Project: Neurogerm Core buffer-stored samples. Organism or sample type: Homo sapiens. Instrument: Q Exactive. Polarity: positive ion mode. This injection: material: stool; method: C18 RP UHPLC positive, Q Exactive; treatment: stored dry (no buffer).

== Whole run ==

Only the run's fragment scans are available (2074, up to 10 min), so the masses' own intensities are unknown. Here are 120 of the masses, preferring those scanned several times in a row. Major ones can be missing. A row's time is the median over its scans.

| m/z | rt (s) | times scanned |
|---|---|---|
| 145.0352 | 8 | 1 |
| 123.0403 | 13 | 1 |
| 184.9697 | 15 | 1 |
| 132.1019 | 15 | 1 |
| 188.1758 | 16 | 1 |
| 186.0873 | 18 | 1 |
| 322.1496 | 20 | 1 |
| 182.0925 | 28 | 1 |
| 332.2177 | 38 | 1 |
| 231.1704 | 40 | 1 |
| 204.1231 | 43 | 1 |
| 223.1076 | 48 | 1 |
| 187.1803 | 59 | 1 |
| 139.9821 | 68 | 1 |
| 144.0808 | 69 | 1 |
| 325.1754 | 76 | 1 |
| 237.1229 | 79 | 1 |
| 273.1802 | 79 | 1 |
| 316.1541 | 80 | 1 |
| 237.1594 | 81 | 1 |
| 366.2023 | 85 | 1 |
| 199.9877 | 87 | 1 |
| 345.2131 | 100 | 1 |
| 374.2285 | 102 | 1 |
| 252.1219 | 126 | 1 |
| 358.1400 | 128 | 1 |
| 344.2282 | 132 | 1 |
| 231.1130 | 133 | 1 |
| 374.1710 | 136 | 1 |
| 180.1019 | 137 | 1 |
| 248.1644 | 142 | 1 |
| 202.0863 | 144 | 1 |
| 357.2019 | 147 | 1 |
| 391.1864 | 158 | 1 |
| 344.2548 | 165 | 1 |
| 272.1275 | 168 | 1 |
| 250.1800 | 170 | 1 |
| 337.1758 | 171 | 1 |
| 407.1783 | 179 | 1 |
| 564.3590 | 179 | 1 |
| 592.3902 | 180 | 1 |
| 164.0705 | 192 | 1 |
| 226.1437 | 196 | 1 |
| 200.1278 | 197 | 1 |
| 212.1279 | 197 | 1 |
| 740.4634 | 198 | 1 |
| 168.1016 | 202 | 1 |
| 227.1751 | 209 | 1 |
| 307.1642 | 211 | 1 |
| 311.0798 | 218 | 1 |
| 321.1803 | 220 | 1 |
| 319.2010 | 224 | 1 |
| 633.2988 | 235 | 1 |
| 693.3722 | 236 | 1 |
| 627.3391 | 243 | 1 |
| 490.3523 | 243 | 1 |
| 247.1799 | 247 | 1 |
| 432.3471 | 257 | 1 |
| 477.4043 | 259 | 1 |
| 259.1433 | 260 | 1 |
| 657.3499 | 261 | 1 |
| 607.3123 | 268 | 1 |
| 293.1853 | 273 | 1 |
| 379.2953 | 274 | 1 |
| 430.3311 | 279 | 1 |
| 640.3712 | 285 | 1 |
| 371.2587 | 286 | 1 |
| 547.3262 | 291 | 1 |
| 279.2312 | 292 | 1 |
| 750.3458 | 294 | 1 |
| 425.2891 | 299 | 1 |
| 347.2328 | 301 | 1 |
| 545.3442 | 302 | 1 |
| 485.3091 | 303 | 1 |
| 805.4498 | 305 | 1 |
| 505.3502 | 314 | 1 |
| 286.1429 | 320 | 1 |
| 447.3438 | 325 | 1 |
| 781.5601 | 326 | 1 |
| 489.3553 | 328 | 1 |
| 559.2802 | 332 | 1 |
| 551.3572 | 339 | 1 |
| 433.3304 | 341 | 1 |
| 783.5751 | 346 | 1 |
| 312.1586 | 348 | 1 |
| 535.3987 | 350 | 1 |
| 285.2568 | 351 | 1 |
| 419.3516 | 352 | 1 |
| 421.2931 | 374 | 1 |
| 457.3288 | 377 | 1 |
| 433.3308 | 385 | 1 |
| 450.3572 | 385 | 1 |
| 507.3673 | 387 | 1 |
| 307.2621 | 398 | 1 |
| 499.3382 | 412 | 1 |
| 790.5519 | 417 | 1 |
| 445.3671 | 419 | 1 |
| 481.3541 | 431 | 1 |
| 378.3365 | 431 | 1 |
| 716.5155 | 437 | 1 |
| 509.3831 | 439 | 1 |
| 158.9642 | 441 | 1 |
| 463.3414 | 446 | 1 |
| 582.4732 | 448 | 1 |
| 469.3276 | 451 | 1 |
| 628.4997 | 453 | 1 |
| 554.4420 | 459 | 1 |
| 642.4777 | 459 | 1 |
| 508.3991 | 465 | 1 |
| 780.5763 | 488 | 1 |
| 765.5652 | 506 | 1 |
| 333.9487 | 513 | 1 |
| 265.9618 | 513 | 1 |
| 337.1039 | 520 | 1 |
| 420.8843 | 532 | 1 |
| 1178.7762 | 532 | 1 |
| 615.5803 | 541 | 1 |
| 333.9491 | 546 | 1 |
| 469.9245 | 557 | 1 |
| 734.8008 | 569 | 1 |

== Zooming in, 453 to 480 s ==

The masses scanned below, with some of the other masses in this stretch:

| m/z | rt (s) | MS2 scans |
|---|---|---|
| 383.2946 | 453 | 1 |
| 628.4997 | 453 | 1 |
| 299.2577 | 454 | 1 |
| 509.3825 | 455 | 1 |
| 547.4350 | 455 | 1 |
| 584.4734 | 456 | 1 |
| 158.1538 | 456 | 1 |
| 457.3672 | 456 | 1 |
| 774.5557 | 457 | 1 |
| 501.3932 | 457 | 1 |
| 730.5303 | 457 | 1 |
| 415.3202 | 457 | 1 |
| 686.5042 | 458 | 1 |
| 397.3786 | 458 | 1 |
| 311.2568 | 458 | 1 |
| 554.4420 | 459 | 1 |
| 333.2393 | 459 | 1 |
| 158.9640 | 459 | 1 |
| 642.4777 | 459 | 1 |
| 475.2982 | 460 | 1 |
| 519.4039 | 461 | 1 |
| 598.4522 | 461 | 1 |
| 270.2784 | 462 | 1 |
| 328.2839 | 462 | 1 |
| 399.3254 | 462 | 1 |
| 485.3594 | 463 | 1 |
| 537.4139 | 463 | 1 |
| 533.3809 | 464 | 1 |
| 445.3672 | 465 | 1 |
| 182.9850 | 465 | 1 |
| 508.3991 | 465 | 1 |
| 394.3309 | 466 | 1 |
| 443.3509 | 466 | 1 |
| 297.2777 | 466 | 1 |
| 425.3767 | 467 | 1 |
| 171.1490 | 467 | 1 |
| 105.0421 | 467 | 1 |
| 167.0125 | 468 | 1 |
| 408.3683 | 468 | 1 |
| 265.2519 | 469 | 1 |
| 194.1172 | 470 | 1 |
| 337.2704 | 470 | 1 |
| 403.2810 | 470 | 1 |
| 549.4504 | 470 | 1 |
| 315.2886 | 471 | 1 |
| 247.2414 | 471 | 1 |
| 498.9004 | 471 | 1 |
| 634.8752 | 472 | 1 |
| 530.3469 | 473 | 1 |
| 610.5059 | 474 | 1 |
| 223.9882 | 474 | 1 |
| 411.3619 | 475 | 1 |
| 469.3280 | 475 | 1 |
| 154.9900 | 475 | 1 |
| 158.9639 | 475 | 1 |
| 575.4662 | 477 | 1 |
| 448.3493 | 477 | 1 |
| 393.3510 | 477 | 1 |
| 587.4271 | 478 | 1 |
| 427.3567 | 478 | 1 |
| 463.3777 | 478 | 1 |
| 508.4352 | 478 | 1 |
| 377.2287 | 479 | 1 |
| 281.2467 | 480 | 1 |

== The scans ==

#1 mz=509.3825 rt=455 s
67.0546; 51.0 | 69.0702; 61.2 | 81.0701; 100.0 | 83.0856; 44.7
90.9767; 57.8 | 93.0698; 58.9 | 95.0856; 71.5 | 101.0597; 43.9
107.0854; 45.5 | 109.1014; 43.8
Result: C30H53O6+; most likely C30H52O6 as [M+H]+. No structure assigned. Estimated probability 0.92.
Assigned peaks:
  m/z 67.0546 C5H7+
  m/z 69.0702 C5H9+
  m/z 81.0701 C6H9+
  m/z 83.0856 C6H11+
  m/z 93.0698 C7H9+
  m/z 95.0856 C7H11+
  m/z 101.0597 C5H9O2+
  m/z 107.0854 C8H11+
  m/z 109.1014 C8H13+

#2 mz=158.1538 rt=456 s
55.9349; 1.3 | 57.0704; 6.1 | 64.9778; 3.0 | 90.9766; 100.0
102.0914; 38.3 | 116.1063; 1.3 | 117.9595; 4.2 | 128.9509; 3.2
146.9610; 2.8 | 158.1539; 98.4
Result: Tentative composition C9H20NO+. This spectrum alone may not be enough to confirm it.

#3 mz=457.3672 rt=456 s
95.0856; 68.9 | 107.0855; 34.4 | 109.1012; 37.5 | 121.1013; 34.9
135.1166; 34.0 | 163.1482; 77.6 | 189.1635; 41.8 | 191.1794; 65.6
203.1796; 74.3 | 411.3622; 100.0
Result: C30H49O3+; most likely C30H48O3 as [M+H]+. No structure assigned. Estimated probability 0.96. Likely class: Prenol lipids.
Assigned peaks:
  m/z 95.0856 C7H11+
  m/z 107.0855 C8H11+
  m/z 109.1012 C8H13+
  m/z 121.1013 C9H13+
  m/z 135.1166 C10H15+
  m/z 163.1482 C12H19+
  m/z 189.1635 C14H21+
  m/z 191.1794 C14H23+
  m/z 203.1796 C15H23+
  m/z 411.3622 C29H47O+ (loss of CH2O2)

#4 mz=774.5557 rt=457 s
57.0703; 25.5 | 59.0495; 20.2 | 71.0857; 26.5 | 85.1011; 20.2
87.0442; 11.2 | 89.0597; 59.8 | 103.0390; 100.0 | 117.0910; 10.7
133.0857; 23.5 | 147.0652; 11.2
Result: C38H80NO14+; most likely C38H76O14 as [M+NH4]+. No structure assigned. Estimated probability 0.98.
Assigned peaks:
  m/z 57.0703 C4H9+
  m/z 59.0495 C3H7O+
  m/z 71.0857 C5H11+
  m/z 85.1011 C6H13+
  m/z 87.0442 C4H7O2+
  m/z 89.0597 C4H9O2+
  m/z 103.0390 C4H7O3+
  m/z 117.0910 C6H13O2+
  m/z 133.0857 C6H13O3+
  m/z 147.0652 C6H11O4+

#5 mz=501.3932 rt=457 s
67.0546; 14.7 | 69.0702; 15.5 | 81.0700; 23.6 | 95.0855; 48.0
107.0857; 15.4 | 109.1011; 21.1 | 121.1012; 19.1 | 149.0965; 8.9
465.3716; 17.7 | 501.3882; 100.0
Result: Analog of Dipterocarpol (CC(C)=CCCC(C)(O)C1CCC2(C)C1CCC1C3(C)CCC(=O)C(C)(C)C3CCC12C); mass difference +58.0055, +C2H2O2. So [M+H]+ of C32H52O4. The link is tentative.
Assigned peaks:
  m/z 67.0546 C5H7+
  m/z 69.0702 C5H9+
  m/z 81.0700 C6H9+
  m/z 95.0855 C7H11+
  m/z 107.0857 C8H11+
  m/z 109.1011 C8H13+
  m/z 121.1012 C9H13+
  m/z 465.3716 C32H49O2+ (loss of 2 H2O)
  m/z 501.3882 C32H53O4+ (precursor)

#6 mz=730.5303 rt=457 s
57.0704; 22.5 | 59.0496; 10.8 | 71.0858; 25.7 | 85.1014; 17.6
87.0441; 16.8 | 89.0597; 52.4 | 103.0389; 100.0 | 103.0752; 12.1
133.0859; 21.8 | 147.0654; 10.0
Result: Tentatively CCCCCCCCCCCCCCOCCOCCOCCOCCOCCOCCOCCOCCOCCOCCOCC(=O)O or a related isomer (C36H72O13, [M+NH4]+). Estimated probability 0.51.
Structure candidates for C36H72O13 [M+NH4]+, most likely first:
  0.38 CCCCCCCCCCCCCCOCCOCCOCCOCCOCCOCCOCCOCCOCCOCCOCC(=O)O
  0.62 other
Assigned peaks:
  m/z 57.0704 C4H9+
  m/z 59.0496 C3H7O+
  m/z 71.0858 C5H11+
  m/z 85.1014 C6H13+
  m/z 87.0441 C4H7O2+
  m/z 89.0597 C4H9O2+
  m/z 103.0389 C4H7O3+
  m/z 103.0752 C5H11O2+
  m/z 133.0859 C6H13O3+
  m/z 147.0654 C6H11O4+

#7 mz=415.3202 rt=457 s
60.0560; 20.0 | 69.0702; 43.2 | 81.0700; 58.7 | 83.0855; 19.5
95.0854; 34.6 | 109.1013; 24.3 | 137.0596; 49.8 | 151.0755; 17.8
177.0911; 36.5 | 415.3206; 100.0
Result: Ion formula C27H43O3+; adduct and structure open. Estimated probability 0.99. Likely class: Prenol lipids.
Assigned peaks:
  m/z 69.0702 C5H9+
  m/z 81.0700 C6H9+
  m/z 83.0855 C6H11+
  m/z 95.0854 C7H11+
  m/z 109.1013 C8H13+
  m/z 137.0596 C8H9O2+
  m/z 151.0755 C9H11O2+
  m/z 177.0911 C11H13O2+
  m/z 415.3206 C27H43O3+ (precursor)

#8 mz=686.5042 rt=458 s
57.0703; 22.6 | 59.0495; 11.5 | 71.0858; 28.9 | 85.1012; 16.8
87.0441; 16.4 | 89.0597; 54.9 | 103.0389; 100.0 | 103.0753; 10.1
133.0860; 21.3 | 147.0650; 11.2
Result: Tentatively CCCCCCCCCCCCCCOCCOCCOCCOCCOCCOCCOCCOCCOCCOCC(=O)O or a related isomer (C34H68O12, [M+NH4]+). Estimated probability 0.64.
Assigned peaks:
  m/z 57.0703 C4H9+
  m/z 59.0495 C3H7O+
  m/z 71.0858 C5H11+
  m/z 85.1012 C6H13+
  m/z 87.0441 C4H7O2+
  m/z 89.0597 C4H9O2+
  m/z 103.0389 C4H7O3+
  m/z 103.0753 C5H11O2+
  m/z 133.0860 C6H13O3+
  m/z 147.0650 C6H11O4+

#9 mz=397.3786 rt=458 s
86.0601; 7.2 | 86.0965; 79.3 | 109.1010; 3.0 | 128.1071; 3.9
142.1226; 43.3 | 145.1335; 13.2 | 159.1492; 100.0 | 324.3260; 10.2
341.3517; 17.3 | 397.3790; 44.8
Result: C24H49N2O2+; most likely C24H48N2O2 as [M+H]+. No structure assigned. Estimated probability 0.97.
Structure candidates for C24H48N2O2 [M+H]+, most likely first:
  0.13 CCCCCCCCCCCCCCCC(=O)NCCCCCNC(=O)CC (in silico)
  0.87 other
Assigned peaks:
  m/z 86.0601 C4H8NO+
  m/z 86.0965 C5H12N+
  m/z 142.1226 C8H16NO+
  m/z 145.1335 C7H17N2O+
  m/z 159.1492 C8H19N2O+
  m/z 324.3260 C21H42NO+ (loss of C3H7NO)
  m/z 341.3517 C21H45N2O+ (loss of C3H4O)
  m/z 397.3790 C24H49N2O2+ (precursor)

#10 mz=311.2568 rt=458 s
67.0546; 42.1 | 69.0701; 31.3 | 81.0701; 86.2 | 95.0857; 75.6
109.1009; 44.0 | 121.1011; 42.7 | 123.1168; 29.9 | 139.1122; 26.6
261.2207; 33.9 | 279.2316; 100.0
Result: Ion formula C19H35O3+; adduct and structure open. Estimated probability 1.00.
Assigned peaks:
  m/z 67.0546 C5H7+
  m/z 69.0701 C5H9+
  m/z 81.0701 C6H9+
  m/z 95.0857 C7H11+
  m/z 109.1009 C8H13+
  m/z 121.1011 C9H13+ (loss of C10H22O3)
  m/z 123.1168 C9H15+ (loss of C10H20O3)
  m/z 139.1122 C9H15O+ (loss of C10H20O2)
  m/z 261.2207 C18H29O+
  m/z 279.2316 C18H31O2+ (loss of CH4O)

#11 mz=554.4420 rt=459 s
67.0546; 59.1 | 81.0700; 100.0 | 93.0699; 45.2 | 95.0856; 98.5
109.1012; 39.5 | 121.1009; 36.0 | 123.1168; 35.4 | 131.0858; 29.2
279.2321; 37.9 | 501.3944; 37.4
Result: C32H60NO6+; most likely C32H56O6 as [M+NH4]+. No structure assigned. Estimated probability 0.88.
Assigned peaks:
  m/z 67.0546 C5H7+
  m/z 81.0700 C6H9+
  m/z 93.0699 C7H9+
  m/z 95.0856 C7H11+
  m/z 109.1012 C8H13+
  m/z 121.1009 C9H13+
  m/z 123.1168 C9H15+
  m/z 131.0858 C10H11+
  m/z 279.2321 C18H31O2+
  m/z 501.3944 C32H53O4+ (loss of 2 H2O + NH3)

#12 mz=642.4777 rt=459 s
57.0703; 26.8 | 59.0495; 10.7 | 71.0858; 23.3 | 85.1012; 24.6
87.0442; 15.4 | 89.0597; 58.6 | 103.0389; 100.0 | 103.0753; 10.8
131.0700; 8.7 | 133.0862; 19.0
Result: Tentatively CCCCCCCCCCCCCCOCCOCCOCCOCCOCCOCCOCCOCCOCC(=O)O or a related isomer (C32H64O11, [M+NH4]+). Estimated probability 0.53. Likely class: Carboxylic acids and derivatives.
Assigned peaks:
  m/z 57.0703 C4H9+
  m/z 59.0495 C3H7O+
  m/z 71.0858 C5H11+
  m/z 85.1012 C6H13+
  m/z 87.0442 C4H7O2+
  m/z 89.0597 C4H9O2+
  m/z 103.0389 C4H7O3+
  m/z 103.0753 C5H11O2+
  m/z 131.0700 C6H11O3+
  m/z 133.0862 C6H13O3+

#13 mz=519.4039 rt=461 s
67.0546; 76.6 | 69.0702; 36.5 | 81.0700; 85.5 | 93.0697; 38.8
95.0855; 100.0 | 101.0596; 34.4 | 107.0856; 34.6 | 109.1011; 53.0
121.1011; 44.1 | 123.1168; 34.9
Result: Appears at about the same time as scan 11, and the two masses fit one molecule, C32H56O6, as [M+NH4]+ there and [M+H-H2O]+ here. So this ion is probably C32H55O5+.
Assigned peaks:
  m/z 67.0546 C5H7+
  m/z 69.0702 C5H9+
  m/z 81.0700 C6H9+
  m/z 93.0697 C7H9+
  m/z 95.0855 C7H11+
  m/z 101.0596 C5H9O2+
  m/z 107.0856 C8H11+
  m/z 109.1011 C8H13+
  m/z 121.1011 C9H13+
  m/z 123.1168 C9H15+

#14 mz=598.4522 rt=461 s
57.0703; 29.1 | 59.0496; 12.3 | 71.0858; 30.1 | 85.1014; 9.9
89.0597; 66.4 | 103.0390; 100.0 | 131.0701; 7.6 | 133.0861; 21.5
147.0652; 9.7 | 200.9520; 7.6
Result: Tentatively CCCCCCCCCCCCCCOCCOCCOCCOCCOCCOCCOCCOCC(=O)O or a related isomer (C30H60O10, [M+NH4]+). Estimated probability 0.57.
Assigned peaks:
  m/z 57.0703 C4H9+
  m/z 59.0496 C3H7O+
  m/z 71.0858 C5H11+
  m/z 85.1014 C6H13+
  m/z 89.0597 C4H9O2+
  m/z 103.0390 C4H7O3+
  m/z 131.0701 C6H11O3+
  m/z 133.0861 C6H13O3+
  m/z 147.0652 C6H11O4+

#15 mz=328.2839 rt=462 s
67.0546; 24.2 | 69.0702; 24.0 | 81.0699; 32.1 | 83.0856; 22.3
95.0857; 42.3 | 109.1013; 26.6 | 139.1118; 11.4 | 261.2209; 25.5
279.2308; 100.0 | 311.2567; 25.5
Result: A weak lead: FA 18:2;O methyl ester, C19H34O3, [M+NH4]+. Estimated probability 0.56.
Assigned peaks:
  m/z 67.0546 C5H7+
  m/z 69.0702 C5H9+
  m/z 81.0699 C6H9+
  m/z 83.0856 C6H11+
  m/z 95.0857 C7H11+
  m/z 109.1013 C8H13+
  m/z 139.1118 C9H15O+ (loss of C10H23NO2)
  m/z 261.2209 C18H29O+
  m/z 279.2308 C18H31O2+
  m/z 311.2567 C19H35O3+ (loss of NH3)

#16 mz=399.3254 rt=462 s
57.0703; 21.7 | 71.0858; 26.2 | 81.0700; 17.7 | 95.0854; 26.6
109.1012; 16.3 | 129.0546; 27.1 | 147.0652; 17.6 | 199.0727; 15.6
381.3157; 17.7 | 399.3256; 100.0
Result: Ion formula C27H43O2+; adduct and structure open. Estimated probability 1.00.
Structure candidates, most likely first:
  0.26 Calcitriol, C=C1C(=CC=C2CCCC3(C)C2CCC3C(C)CCCC(C)(C)O)CC(O)CC1O as [M+H-H2O]+
  0.14 CC(C)CCCC(C)C1CCC2C3CC(=O)C4CC(=O)C=CC4(C)C3CCC12C as [M+H]+
  0.07 9,10-seco-5,7,10(19),22-cholestatetraene-1,3-diol, C=C1C(=CC=C2CCCC3(C)C2CCC3C(C)C=CCC(C)C)CC(O)CC1O as [M+H]+
  0.06 CC(C)C(C)C=CC(C)C1CCC2C(=CC=C3CC(O)CCC3=O)CCCC21C as [M+H]+
  0.05 C=C1CCC(O)C(O)C1=CC=C1CCCC2(C)C1CCC2C(C)CCCC(C)(C)O as [M+H-H2O]+
  0.42 other
Assigned peaks:
  m/z 57.0703 C4H9+
  m/z 71.0858 C5H11+
  m/z 81.0700 C6H9+
  m/z 95.0854 C7H11+
  m/z 109.1012 C8H13+
  m/z 381.3157 C27H41O+ (loss of H2O)
  m/z 399.3256 C27H43O2+ (precursor)

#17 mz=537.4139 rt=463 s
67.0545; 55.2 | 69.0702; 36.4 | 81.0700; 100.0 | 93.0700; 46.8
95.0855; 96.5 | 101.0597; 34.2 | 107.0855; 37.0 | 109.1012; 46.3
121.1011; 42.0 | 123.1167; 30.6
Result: Comes out with scan 11, and together they fit one molecule, C32H56O6, as [M+NH4]+ there and [M+H]+ here. The ion is then C32H57O6+.
Assigned peaks:
  m/z 67.0545 C5H7+
  m/z 69.0702 C5H9+
  m/z 81.0700 C6H9+
  m/z 93.0700 C7H9+
  m/z 95.0855 C7H11+
  m/z 101.0597 C5H9O2+
  m/z 107.0855 C8H11+
  m/z 109.1012 C8H13+
  m/z 121.1011 C9H13+
  m/z 123.1167 C9H15+

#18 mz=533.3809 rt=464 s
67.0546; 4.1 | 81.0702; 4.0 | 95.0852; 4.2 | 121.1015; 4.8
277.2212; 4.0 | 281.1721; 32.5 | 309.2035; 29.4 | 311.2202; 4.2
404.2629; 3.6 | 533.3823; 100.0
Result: By mass alone: 121.1015 C9H13+, 95.0852 C7H11+, 81.0702 C6H9+, 67.0546 C5H7+.

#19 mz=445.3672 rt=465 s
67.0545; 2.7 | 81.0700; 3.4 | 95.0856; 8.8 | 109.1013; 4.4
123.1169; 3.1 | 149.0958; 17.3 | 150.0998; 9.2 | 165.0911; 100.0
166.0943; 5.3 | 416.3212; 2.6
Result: C29H49O3+; most likely C29H48O3 as [M+H]+. No structure assigned. Estimated probability 0.78.
Structure candidates for C29H48O3 [M+H]+, most likely first:
  0.06 Cc1c(C)c2c(c(C)c1O)CC(=O)C(C)(CCCC(C)CCCC(C)CCCC(C)C)O2
  0.03 Cc1c(C)c2c(c(C)c1O)CCC(C)(CCCC(C)CCCC(C)CCCC(C)C=O)O2 (in silico)
  0.03 Cc1c(C)c2c(c(C)c1O)CCC(C)(C(=O)CCC(C)CCCC(C)CCCC(C)C)O2 (in silico)
  0.88 other
Assigned peaks:
  m/z 95.0856 C7H11+
  m/z 109.1013 C8H13+
  m/z 149.0958 C10H13O+
  m/z 165.0911 C10H13O2+

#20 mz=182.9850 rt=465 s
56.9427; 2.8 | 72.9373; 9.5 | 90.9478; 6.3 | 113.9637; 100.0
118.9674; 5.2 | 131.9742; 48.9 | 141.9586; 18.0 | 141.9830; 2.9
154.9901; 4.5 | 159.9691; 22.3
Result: Likely inorganic or metal-containing ion. Estimated probability 0.80.

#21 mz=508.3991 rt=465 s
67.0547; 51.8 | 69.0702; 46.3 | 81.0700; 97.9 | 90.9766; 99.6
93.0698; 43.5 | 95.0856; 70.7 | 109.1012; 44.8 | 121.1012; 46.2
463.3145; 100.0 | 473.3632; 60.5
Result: Tentative composition C30H54NO5+. Estimated probability 0.71.
Assigned peaks:
  m/z 67.0547 C5H7+
  m/z 69.0702 C5H9+
  m/z 81.0700 C6H9+
  m/z 93.0698 C7H9+
  m/z 95.0856 C7H11+
  m/z 109.1012 C8H13+
  m/z 121.1012 C9H13+
  m/z 473.3632 C30H49O4+ (loss of H2O + NH3)

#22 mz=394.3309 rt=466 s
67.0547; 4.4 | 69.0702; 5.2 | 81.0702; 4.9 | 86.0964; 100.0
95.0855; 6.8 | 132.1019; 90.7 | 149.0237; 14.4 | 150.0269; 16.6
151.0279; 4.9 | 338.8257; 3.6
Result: [M+H]+ of C24H43NO3. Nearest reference: FA 18:2 amide of leucine; the fit is partial.
Assigned peaks:
  m/z 67.0547 C5H7+
  m/z 69.0702 C5H9+
  m/z 81.0702 C6H9+
  m/z 86.0964 C5H12N+
  m/z 95.0855 C7H11+
  m/z 132.1019 C6H14NO2+

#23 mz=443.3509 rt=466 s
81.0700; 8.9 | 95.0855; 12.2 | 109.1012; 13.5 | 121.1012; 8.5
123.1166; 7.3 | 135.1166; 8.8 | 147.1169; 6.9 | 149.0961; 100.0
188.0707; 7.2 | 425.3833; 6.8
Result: C29H47O3+; most likely C29H46O3 as [M+H]+. No structure assigned. Estimated probability 0.78.
Assigned peaks:
  m/z 81.0700 C6H9+
  m/z 95.0855 C7H11+
  m/z 109.1012 C8H13+
  m/z 121.1012 C9H13+
  m/z 123.1166 C9H15+
  m/z 135.1166 C10H15+
  m/z 147.1169 C11H15+
  m/z 149.0961 C10H13O+

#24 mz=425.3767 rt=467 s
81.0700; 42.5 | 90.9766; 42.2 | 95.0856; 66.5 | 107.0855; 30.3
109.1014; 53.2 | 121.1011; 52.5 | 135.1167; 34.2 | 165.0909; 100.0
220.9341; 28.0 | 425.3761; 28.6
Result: Ion formula C30H49O+; adduct and structure open. Estimated probability 1.00.
Assigned peaks:
  m/z 81.0700 C6H9+
  m/z 95.0856 C7H11+
  m/z 107.0855 C8H11+
  m/z 109.1014 C8H13+
  m/z 121.1011 C9H13+
  m/z 135.1167 C10H15+
  m/z 425.3761 C30H49O+ (precursor)

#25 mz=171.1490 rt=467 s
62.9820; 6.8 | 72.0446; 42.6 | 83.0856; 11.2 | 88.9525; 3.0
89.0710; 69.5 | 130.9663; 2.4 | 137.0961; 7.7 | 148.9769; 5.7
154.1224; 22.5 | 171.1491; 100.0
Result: C9H19N2O+; most likely C9H18N2O as [M+H]+. No structure assigned. Estimated probability 0.87.
Structure candidates for C9H18N2O [M+H]+, most likely first:
  0.27 3-Cyclohexyl-1,1-dimethylurea, CN(C)C(=O)NC1CCCCC1
  0.73 other
Assigned peaks:
  m/z 72.0446 C3H6NO+ (loss of C6H13N)
  m/z 83.0856 C6H11+ (loss of C3H8N2O)
  m/z 89.0710 C3H9N2O+ (loss of C6H10)
  m/z 154.1224 C9H16NO+ (loss of NH3)
  m/z 171.1491 C9H19N2O+ (precursor)

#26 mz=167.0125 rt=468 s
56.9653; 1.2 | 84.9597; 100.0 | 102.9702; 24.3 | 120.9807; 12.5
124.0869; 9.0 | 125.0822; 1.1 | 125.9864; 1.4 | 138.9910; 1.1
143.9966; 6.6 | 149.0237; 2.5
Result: Likely inorganic or metal-containing ion. Estimated probability 0.80.

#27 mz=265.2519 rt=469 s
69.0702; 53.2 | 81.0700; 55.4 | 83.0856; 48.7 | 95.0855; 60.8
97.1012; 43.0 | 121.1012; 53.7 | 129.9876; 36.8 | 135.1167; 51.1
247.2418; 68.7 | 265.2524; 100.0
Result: Ion formula C18H33O+; adduct and structure open. Estimated probability 1.00. Likely class: Fatty Acyls.
Assigned peaks:
  m/z 69.0702 C5H9+ (loss of C13H24O)
  m/z 81.0700 C6H9+ (loss of C12H24O)
  m/z 83.0856 C6H11+ (loss of C12H22O)
  m/z 95.0855 C7H11+ (loss of C11H22O)
  m/z 97.1012 C7H13+ (loss of C11H20O)
  m/z 121.1012 C9H13+ (loss of C9H20O)
  m/z 135.1167 C10H15+ (loss of C8H18O)
  m/z 247.2418 C18H31+ (loss of H2O)
  m/z 265.2524 C18H33O+ (precursor)

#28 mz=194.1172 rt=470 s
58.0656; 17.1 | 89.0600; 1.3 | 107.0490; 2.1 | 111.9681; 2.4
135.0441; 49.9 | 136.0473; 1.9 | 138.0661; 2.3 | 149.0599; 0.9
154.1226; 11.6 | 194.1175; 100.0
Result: [M]+ of C11H16NO2; best candidate, uncertain: (4-carboxyphenyl)methyl-trimethylazanium, C[N+](C)(C)Cc1ccc(C(=O)O)cc1. Estimated probability 0.56.
Structure candidates for C11H16NO2 [M]+, most likely first:
  0.56 (4-carboxyphenyl)methyl-trimethylazanium, C[N+](C)(C)Cc1ccc(C(=O)O)cc1
  0.06 (3-carboxyphenyl)methyl-trimethylazanium, C[N+](C)(C)Cc1cccc(C(=O)O)c1
  0.38 other
Assigned peaks:
  m/z 58.0656 C3H8N+ (loss of C8H8O2)
  m/z 107.0490 C7H7O+ (loss of C4H9NO)
  m/z 135.0441 C8H7O2+ (loss of C3H9N)
  m/z 194.1175 C11H16NO2+ (precursor)

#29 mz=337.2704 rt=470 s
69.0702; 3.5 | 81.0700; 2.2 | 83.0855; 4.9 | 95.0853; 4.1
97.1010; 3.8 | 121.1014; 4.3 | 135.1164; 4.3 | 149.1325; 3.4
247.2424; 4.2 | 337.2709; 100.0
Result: C19H38NaO3+; most likely C19H38O3 as [M+Na]+. No structure assigned. Another ion of the same compound would help confirm this. Estimated probability 0.92.
Assigned peaks:
  m/z 69.0702 C5H9+
  m/z 81.0700 C6H9+
  m/z 83.0855 C6H11+
  m/z 95.0853 C7H11+
  m/z 97.1010 C7H13+
  m/z 121.1014 C9H13+
  m/z 135.1164 C10H15+
  m/z 149.1325 C11H17+
  m/z 247.2424 C18H31+
  m/z 337.2709 C19H38NaO3+ (precursor)

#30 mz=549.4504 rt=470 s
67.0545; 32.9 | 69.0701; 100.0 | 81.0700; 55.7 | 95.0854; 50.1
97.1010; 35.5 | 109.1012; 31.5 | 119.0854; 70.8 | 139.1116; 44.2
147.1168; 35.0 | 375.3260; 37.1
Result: C34H61O5+; most likely C34H60O5 as [M+H]+. No structure assigned. Estimated probability 0.83.
Assigned peaks:
  m/z 67.0545 C5H7+
  m/z 69.0701 C5H9+
  m/z 81.0700 C6H9+
  m/z 95.0854 C7H11+
  m/z 97.1010 C7H13+
  m/z 109.1012 C8H13+
  m/z 119.0854 C9H11+
  m/z 139.1116 C9H15O+
  m/z 147.1168 C11H15+
  m/z 375.3260 C25H43O2+ (loss of C9H18O3)

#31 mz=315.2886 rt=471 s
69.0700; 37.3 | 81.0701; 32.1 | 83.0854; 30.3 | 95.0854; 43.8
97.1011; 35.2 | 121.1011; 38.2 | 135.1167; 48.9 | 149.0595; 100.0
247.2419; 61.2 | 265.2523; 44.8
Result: Appears at about the same time as scan 29, and together they fit one molecule, C19H38O3, as [M+Na]+ there and [M+H]+ here. The ion is then C19H39O3+.
Structure candidates for C19H38O3 [M+H]+, most likely first:
  0.06 methyl 8-hydroxyoctadecanoate, CCCCCCCCCCC(O)CCCCCCC(=O)OC
  0.04 methyl (9R)-9-hydroxyoctadecanoate, CCCCCCCCCC(O)CCCCCCCC(=O)OC
  0.03 methyl 13-hydroxyoctadecanoate, CCCCCC(O)CCCCCCCCCCCC(=O)OC
  0.03 Octadecanoic acid, 7-hydroxy-, methyl ester, CCCCCCCCCCCC(O)CCCCCC(=O)OC
  0.84 other
Assigned peaks:
  m/z 69.0700 C5H9+
  m/z 81.0701 C6H9+
  m/z 83.0854 C6H11+
  m/z 95.0854 C7H11+
  m/z 97.1011 C7H13+
  m/z 121.1011 C9H13+
  m/z 135.1167 C10H15+
  m/z 247.2419 C18H31+
  m/z 265.2523 C18H33O+

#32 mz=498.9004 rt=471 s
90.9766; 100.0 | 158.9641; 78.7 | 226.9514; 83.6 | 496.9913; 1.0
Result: Likely salt cluster ion. Estimated probability 0.96.

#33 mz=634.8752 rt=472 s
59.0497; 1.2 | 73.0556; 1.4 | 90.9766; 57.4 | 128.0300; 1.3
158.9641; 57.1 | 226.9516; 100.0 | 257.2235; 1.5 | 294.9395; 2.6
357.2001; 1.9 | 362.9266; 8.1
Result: Likely salt cluster ion. Estimated probability 0.80.

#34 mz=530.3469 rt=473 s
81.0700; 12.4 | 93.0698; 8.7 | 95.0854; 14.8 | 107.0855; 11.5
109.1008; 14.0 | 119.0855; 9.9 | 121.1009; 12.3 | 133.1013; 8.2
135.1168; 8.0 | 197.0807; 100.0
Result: Tentative composition C31H48NO6+. Estimated probability 0.70.
Assigned peaks:
  m/z 81.0700 C6H9+
  m/z 93.0698 C7H9+
  m/z 95.0854 C7H11+
  m/z 107.0855 C8H11+
  m/z 109.1008 C8H13+
  m/z 119.0855 C9H11+
  m/z 121.1009 C9H13+
  m/z 133.1013 C10H13+
  m/z 135.1168 C10H15+
  m/z 197.0807 C10H13O4+

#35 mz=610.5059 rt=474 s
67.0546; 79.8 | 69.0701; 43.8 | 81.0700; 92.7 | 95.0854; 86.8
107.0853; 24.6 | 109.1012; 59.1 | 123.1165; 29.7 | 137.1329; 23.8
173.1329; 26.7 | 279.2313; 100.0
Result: C36H68NO6+; most likely C36H64O6 as [M+NH4]+. No structure assigned. Estimated probability 0.84.
Assigned peaks:
  m/z 67.0546 C5H7+
  m/z 69.0701 C5H9+
  m/z 81.0700 C6H9+
  m/z 95.0854 C7H11+
  m/z 107.0853 C8H11+
  m/z 109.1012 C8H13+
  m/z 123.1165 C9H15+
  m/z 137.1329 C10H17+
  m/z 173.1329 C13H17+
  m/z 279.2313 C18H31O2+

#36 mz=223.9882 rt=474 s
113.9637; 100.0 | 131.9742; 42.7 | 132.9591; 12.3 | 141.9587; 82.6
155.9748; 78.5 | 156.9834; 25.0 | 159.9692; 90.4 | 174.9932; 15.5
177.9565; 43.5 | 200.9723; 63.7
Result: Likely inorganic or metal-containing ion. Estimated probability 0.80.

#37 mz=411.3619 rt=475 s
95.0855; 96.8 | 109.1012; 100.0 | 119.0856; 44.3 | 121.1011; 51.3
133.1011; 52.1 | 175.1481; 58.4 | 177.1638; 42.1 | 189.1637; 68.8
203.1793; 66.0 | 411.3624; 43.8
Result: Ion formula C29H47O+; adduct and structure open. Estimated probability 1.00. Likely class: Prenol lipids.
Assigned peaks:
  m/z 95.0855 C7H11+
  m/z 109.1012 C8H13+
  m/z 119.0856 C9H11+
  m/z 121.1011 C9H13+
  m/z 133.1011 C10H13+
  m/z 175.1481 C13H19+
  m/z 177.1638 C13H21+
  m/z 189.1637 C14H21+
  m/z 203.1793 C15H23+
  m/z 411.3624 C29H47O+ (precursor)

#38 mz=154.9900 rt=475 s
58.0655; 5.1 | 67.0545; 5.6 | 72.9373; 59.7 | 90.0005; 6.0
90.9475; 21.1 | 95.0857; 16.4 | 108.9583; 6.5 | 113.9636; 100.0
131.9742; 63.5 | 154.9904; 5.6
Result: Likely inorganic or metal-containing ion. Estimated probability 0.80.

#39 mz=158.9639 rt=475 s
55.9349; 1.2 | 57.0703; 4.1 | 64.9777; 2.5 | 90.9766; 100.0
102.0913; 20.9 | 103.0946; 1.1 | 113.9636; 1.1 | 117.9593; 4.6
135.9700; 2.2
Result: Likely salt cluster ion. Estimated probability 0.80.

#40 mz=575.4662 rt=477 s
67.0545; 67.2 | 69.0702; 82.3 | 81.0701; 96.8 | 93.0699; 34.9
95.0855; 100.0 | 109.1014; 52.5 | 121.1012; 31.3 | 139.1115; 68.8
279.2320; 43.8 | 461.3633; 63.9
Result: Tentative composition C36H63O5+.
Assigned peaks:
  m/z 67.0545 C5H7+
  m/z 69.0702 C5H9+
  m/z 81.0701 C6H9+
  m/z 93.0699 C7H9+
  m/z 95.0855 C7H11+
  m/z 109.1014 C8H13+
  m/z 121.1012 C9H13+
  m/z 139.1115 C9H15O+
  m/z 279.2320 C18H31O2+
  m/z 461.3633 C29H49O4+ (loss of C7H14O)

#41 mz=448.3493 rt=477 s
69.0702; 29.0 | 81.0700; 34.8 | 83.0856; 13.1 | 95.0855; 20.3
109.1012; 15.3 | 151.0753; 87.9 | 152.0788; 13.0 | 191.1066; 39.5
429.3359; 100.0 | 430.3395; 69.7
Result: Neutral losses: H2O to 430.3395. By mass alone: 109.1012 C8H13+, 95.0855 C7H11+, 83.0856 C6H11+, 81.0700 C6H9+, 69.0702 C5H9+.

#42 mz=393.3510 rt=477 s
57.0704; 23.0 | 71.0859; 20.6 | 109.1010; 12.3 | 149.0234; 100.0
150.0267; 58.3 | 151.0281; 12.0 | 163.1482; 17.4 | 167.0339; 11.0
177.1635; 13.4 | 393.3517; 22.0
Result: Ion formula C29H45+; adduct and structure open. Another ion of the same compound would help confirm this. Some main peaks are unassigned, so the spectrum may be mixed.

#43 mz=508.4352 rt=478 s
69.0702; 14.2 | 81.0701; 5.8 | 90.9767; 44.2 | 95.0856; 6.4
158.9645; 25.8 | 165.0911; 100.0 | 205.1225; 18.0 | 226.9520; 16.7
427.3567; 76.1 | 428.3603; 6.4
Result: By mass alone: 95.0856 C7H11+, 81.0701 C6H9+, 69.0702 C5H9+.

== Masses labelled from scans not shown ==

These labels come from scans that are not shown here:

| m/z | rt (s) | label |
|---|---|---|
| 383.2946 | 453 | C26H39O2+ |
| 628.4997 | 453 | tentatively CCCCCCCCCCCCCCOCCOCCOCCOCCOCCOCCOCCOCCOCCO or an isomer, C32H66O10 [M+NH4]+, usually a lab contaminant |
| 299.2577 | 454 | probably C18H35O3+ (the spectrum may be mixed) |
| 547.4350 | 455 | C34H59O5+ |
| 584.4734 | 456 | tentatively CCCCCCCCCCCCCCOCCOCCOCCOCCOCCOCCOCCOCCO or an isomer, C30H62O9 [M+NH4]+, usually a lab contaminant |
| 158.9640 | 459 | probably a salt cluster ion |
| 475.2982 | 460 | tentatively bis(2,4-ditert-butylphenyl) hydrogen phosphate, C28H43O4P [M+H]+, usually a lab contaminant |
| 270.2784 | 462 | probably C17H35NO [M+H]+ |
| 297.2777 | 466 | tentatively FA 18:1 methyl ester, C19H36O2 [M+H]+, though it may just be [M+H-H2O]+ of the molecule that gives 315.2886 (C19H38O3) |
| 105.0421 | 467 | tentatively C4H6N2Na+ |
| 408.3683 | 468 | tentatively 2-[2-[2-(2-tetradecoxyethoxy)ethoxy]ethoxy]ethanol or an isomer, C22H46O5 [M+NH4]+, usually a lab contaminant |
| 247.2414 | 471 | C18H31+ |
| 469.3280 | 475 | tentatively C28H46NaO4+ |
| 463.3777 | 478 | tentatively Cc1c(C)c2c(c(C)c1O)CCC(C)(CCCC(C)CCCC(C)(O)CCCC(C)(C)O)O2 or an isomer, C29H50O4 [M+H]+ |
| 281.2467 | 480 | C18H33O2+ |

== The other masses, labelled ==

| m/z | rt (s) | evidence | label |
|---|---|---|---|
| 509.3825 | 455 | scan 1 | probably C30H52O6 [M+H]+ |
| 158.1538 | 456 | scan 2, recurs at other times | tentatively C9H20NO+ (perhaps background, or a peak's tail) |
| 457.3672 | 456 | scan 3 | probably C30H48O3 [M+H]+ |
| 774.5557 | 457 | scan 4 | probably C38H76O14 [M+NH4]+ |
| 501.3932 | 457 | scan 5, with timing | probably [M+H-2H2O]+ of the molecule that gives 554.4420 (C32H56O6) |
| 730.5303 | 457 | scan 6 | tentatively CCCCCCCCCCCCCCOCCOCCOCCOCCOCCOCCOCCOCCOCCOCCOCC(=O)O or an isomer, C36H72O13 [M+NH4]+, usually a lab contaminant |
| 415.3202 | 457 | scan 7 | C27H43O3+ |
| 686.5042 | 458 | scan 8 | tentatively CCCCCCCCCCCCCCOCCOCCOCCOCCOCCOCCOCCOCCOCCOCC(=O)O or an isomer, C34H68O12 [M+NH4]+, usually a lab contaminant |
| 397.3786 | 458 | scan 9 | probably C24H48N2O2 [M+H]+ |
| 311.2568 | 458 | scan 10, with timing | probably [M+H]+ of the molecule that gives 328.2839 (tentatively FA 18:2;O methyl ester) |
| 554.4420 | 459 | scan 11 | probably C32H56O6 [M+NH4]+ |
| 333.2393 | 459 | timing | probably [M+Na]+ of the molecule that gives 328.2839 (tentatively FA 18:2;O methyl ester) |
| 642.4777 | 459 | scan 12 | tentatively CCCCCCCCCCCCCCOCCOCCOCCOCCOCCOCCOCCOCCOCC(=O)O or an isomer, C32H64O11 [M+NH4]+, usually a lab contaminant |
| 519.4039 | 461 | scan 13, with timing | probably [M+H-H2O]+ of the molecule that gives 554.4420 (C32H56O6) |
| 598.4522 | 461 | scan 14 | tentatively CCCCCCCCCCCCCCOCCOCCOCCOCCOCCOCCOCCOCC(=O)O or an isomer, C30H60O10 [M+NH4]+, usually a lab contaminant |
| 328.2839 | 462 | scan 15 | tentatively FA 18:2;O methyl ester, C19H34O3 [M+NH4]+ |
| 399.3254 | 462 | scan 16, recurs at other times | C27H43O2+ (perhaps background, or a peak's tail) |
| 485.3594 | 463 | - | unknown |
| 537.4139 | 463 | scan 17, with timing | probably [M+H]+ of the molecule that gives 554.4420 (C32H56O6) |
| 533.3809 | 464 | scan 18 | unknown |
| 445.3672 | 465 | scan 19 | probably C29H48O3 [M+H]+ |
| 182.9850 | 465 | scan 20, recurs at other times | probably an inorganic or metal-containing ion (perhaps background, or a peak's tail) |
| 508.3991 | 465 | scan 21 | tentatively C30H54NO5+ |
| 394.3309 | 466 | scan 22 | tentatively FA 18:2 amide of leucine or an isomer, C24H43NO3 [M+H]+ |
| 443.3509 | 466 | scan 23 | probably C29H46O3 [M+H]+ |
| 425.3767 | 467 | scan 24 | C30H49O+ |
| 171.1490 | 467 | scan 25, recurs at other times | probably C9H18N2O [M+H]+ (perhaps background, or a peak's tail) |
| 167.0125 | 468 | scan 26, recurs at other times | probably an inorganic or metal-containing ion (perhaps background, or a peak's tail) |
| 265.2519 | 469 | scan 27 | C18H33O+ |
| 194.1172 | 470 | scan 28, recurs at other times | tentatively (4-carboxyphenyl)methyl-trimethylazanium, C11H16NO2 [M]+, usually a lab contaminant (perhaps background, or a peak's tail) |
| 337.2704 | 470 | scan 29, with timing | probably [M+Na]+ of the molecule that gives 315.2886 (C19H38O3) |
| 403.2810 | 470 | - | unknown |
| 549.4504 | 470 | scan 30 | probably C34H60O5 [M+H]+ |
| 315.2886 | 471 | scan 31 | probably C19H38O3 [M+H]+ |
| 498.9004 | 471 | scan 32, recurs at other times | probably a salt cluster ion (perhaps background, or a peak's tail) |
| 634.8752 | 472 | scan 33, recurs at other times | probably a salt cluster ion (perhaps background, or a peak's tail) |
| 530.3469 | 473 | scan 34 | tentatively C31H48NO6+ |
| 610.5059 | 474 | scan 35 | probably C36H64O6 [M+NH4]+ |
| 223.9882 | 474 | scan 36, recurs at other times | probably an inorganic or metal-containing ion (perhaps background, or a peak's tail) |
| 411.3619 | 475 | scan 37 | C29H47O+ |
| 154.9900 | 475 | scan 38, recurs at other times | probably an inorganic or metal-containing ion (perhaps background, or a peak's tail) |
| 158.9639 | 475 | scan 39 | probably a salt cluster ion |
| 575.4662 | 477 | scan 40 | tentatively C36H63O5+ |
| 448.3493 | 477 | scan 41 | unknown |
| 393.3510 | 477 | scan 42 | probably C29H45+ (the spectrum may be mixed) |
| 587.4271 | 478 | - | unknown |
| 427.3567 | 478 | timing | probably [M+H-2H2O]+ of the molecule that gives 463.3777 (C29H50O4) |
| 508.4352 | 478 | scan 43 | unknown |
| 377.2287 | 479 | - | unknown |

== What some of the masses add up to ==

- At 459 s, 4 masses probably come from one molecule, C32H56O6: 554.4420 [M+NH4]+, 537.4139 [M+H]+, 519.4039 [M+H-H2O]+ and 501.3932 [M+H-2H2O]+.
- At 462 s, 3 masses probably come from one molecule, tentatively FA 18:2;O methyl ester (C19H34O3): 328.2839 [M+NH4]+, 311.2568 [M+H]+ and 333.2393 [M+Na]+.
- At 471 s, 2 masses probably come from one molecule, C19H38O3: 315.2886 [M+H]+ and 337.2704 [M+Na]+.
- At 478 s, 2 masses probably come from one molecule, tentatively Cc1c(C)c2c(c(C)c1O)CCC(C)(CCCC(C)CCCC(C)(O)CCCC(C)(C)O)O2 or an isomer (C29H50O4): 463.3777 [M+H]+ and 427.3567 [M+H-2H2O]+.